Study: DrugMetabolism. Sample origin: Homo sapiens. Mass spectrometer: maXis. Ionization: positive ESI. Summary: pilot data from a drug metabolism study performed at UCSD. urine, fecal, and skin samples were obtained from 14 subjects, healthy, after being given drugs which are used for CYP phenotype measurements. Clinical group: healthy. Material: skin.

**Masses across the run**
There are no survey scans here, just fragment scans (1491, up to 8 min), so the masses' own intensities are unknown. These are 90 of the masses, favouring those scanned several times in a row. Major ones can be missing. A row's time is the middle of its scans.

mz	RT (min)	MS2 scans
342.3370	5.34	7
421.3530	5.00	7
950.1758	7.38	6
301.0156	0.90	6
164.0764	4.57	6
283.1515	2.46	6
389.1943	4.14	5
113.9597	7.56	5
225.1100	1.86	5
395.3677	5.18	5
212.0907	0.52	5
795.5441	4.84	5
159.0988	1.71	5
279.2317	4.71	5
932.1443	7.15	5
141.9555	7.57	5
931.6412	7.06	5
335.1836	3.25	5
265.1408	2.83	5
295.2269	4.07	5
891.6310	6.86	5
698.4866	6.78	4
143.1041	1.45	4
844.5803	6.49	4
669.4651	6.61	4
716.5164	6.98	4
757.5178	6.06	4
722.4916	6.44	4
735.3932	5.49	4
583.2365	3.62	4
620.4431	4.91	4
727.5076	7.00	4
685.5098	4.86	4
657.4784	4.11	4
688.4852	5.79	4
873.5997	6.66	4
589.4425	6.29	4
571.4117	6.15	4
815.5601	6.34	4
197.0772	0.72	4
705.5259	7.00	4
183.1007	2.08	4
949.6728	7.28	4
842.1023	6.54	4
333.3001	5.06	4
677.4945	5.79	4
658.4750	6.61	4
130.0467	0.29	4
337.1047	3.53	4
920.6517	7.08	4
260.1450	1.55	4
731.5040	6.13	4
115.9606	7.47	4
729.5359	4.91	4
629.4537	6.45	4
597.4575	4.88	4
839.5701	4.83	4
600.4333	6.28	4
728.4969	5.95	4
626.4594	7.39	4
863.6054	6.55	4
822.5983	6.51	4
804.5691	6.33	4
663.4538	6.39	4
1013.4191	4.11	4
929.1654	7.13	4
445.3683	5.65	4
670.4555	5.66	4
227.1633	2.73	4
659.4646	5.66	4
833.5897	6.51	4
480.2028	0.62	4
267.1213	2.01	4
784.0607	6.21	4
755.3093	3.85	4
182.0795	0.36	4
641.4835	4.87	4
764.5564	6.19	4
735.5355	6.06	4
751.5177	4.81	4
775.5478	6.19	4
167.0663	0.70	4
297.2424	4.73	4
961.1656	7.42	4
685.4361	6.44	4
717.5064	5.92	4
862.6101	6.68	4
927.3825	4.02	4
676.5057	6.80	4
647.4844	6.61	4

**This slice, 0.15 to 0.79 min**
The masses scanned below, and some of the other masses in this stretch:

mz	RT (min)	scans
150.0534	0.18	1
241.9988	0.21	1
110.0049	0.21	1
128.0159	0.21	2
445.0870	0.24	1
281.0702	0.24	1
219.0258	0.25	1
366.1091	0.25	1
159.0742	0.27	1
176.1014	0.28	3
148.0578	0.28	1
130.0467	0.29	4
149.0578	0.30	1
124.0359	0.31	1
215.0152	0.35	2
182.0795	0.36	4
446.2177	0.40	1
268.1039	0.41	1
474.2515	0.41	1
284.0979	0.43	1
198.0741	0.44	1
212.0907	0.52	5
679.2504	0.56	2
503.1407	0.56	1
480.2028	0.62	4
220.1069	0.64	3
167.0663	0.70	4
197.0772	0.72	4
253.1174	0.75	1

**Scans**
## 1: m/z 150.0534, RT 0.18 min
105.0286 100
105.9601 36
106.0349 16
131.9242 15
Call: Best ion formula, uncertain: C8H8NO2+. This scan alone may not settle the call.

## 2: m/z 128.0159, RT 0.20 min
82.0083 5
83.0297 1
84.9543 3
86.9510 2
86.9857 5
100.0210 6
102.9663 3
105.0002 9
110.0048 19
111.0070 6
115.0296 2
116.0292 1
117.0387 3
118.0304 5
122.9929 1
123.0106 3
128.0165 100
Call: Mass differences fit H2O to 110.0048, CO to 100.0210. Tentatively Pyrithione, On1ccccc1=S (C5H5NOS, [M+H]+).

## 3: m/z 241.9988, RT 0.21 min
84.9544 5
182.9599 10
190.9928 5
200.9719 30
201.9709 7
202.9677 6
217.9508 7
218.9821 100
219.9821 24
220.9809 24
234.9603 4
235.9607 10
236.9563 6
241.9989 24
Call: Reads as inorganic or metal-containing ion.

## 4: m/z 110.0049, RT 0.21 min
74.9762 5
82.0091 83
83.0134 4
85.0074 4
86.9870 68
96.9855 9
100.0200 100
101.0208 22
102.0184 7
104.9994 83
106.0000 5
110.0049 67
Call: Comes out with scan 2, and the two masses fit one molecule, C5H5NOS, as [M+H]+ there and [M+H-H2O]+ here. That would make the ion C5H4NS+.

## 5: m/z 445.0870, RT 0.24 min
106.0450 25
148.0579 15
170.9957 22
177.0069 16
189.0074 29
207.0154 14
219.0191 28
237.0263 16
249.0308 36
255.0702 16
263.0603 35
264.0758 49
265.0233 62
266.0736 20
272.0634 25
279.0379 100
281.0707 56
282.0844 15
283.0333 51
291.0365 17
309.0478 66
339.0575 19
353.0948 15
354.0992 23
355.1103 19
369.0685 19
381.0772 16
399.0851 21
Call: Reads as metal adduct ion.

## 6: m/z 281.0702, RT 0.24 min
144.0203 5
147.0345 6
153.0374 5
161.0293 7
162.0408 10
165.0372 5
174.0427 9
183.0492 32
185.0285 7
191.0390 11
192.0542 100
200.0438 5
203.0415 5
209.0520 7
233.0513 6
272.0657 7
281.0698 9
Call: No annotation.

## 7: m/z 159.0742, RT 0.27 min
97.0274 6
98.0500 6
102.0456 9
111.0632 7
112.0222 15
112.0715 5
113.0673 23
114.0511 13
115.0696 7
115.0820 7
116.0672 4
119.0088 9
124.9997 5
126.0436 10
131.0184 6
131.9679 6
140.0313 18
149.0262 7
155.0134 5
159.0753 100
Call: Mass differences fit HNCO to 116.0672, CH2O2 to 113.0673.

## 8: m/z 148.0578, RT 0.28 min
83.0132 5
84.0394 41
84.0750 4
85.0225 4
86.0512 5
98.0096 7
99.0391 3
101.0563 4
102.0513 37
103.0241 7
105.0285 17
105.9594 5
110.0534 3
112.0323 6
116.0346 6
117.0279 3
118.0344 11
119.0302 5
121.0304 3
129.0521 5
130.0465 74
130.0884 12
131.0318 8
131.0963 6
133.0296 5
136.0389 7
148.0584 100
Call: Mass differences fit NH3 to 131.0318, H2O to 130.0465, CH2O2 to 102.0513. Best ion formula, uncertain: C3H11NNaO4+. This ion alone may not settle the call.

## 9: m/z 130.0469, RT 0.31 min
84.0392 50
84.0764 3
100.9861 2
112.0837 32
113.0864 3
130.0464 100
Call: The ion is C3H9NNaO3+. This scan alone may not settle the call.

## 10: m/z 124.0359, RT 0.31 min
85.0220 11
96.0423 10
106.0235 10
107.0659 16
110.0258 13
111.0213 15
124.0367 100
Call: Best ion formula, uncertain: C4H7NNaO2+. This scan alone may not settle the call.

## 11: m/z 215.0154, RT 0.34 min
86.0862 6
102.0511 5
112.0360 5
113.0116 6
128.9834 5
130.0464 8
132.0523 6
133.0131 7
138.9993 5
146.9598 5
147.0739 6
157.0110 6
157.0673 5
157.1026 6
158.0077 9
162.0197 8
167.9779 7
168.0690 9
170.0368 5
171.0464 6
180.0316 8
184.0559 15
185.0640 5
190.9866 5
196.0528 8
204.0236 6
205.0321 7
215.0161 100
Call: The ion is C6H8NaO7+. This ion alone may not settle the call.

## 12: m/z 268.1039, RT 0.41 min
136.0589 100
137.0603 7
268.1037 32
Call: Likely Adenosine, Nc1ncnc2c1ncn2C1OC(CO)C(O)C1O (C10H13N5O4, [M+H]+).
Structure candidates for C10H13N5O4 [M+H]+, most likely first: 89% Adenosine, Nc1ncnc2c1ncn2C1OC(CO)C(O)C1O; 11% other

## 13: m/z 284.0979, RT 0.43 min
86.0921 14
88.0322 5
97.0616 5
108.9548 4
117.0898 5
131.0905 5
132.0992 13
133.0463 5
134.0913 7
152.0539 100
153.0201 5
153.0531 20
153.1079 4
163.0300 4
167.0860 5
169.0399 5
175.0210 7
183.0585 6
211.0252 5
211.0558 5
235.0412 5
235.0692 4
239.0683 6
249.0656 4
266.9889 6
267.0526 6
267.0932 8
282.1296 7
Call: Mass differences fit C5H8O4 to 152.0539. C10H14N5O5+; most likely C10H13N5O5 as [M+H]+. No structure assigned. This scan alone may not settle the call.

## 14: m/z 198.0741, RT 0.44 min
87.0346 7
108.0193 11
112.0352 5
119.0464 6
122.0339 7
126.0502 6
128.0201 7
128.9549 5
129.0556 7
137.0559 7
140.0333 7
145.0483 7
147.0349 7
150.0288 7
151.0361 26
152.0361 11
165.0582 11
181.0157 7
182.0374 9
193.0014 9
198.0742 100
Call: Best ion formula, uncertain: C9H12NO4+. This scan alone may not settle the call.

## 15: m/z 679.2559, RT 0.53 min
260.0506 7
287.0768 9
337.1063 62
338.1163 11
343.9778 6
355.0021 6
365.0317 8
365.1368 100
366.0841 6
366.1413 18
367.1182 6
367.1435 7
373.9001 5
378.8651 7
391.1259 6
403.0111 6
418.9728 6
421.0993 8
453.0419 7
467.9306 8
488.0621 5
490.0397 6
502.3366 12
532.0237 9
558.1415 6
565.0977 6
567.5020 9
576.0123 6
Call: Unknown.

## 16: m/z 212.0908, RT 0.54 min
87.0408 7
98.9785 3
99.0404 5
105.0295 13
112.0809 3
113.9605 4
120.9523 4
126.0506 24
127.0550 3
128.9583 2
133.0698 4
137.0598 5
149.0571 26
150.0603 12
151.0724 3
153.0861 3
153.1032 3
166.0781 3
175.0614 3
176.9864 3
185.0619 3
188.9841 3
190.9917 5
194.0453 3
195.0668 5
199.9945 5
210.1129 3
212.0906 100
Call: Mass differences fit C2H5NO2 to 137.0598. Best ion formula, uncertain: C10H14NO4+. This scan alone may not settle the call.

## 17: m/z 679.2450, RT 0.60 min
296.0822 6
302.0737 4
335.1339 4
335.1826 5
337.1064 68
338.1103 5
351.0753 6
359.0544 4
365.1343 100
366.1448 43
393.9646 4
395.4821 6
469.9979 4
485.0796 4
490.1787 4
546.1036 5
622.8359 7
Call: Tentative formulas, best first: C29H43O18+, score 0.47.

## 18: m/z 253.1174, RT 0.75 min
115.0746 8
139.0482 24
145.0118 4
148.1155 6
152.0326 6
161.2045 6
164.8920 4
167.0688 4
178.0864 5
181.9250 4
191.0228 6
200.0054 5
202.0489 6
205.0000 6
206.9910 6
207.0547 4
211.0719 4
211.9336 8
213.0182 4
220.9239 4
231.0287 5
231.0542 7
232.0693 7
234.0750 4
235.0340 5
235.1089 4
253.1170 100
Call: Mass differences fit C2H5NO2 to 178.0864. Best ion formula, uncertain: C12H17N2O4+. This scan alone may not settle the call.

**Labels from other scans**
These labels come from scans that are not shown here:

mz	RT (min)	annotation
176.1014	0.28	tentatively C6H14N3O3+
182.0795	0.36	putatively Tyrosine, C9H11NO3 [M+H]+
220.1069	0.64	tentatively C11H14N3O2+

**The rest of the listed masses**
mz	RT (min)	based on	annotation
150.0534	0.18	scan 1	tentatively C8H8NO2+
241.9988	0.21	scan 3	probably an inorganic or metal-containing ion
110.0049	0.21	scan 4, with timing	probably [M+H-H2O]+ of the molecule that gives 128.0159 (tentatively Pyrithione)
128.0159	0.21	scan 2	tentatively Pyrithione, C5H5NOS [M+H]+
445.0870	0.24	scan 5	probably a metal adduct ion
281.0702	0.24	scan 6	unlabelled
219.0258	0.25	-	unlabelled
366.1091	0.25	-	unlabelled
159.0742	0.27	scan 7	unlabelled
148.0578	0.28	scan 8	tentatively C3H11NNaO4+
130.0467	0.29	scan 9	probably C3H9NNaO3+
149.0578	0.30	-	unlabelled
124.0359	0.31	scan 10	tentatively C4H7NNaO2+
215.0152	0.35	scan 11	probably C6H8NaO7+
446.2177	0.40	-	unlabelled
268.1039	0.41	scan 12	likely Adenosine, C10H13N5O4 [M+H]+
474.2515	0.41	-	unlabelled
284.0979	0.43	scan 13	probably C10H13N5O5 [M+H]+
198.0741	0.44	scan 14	tentatively C9H12NO4+
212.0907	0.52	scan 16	tentatively C10H14NO4+
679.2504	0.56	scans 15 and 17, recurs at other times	unlabelled (perhaps background, or a peak's tail)
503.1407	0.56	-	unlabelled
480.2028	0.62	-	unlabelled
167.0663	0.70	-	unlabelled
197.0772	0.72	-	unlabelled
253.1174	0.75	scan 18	tentatively C12H17N2O4+

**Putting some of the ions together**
- At 0.21 min, 2 masses probably come from one molecule, tentatively Pyrithione (C5H5NOS): 128.0159 [M+H]+ and 110.0049 [M+H-H2O]+.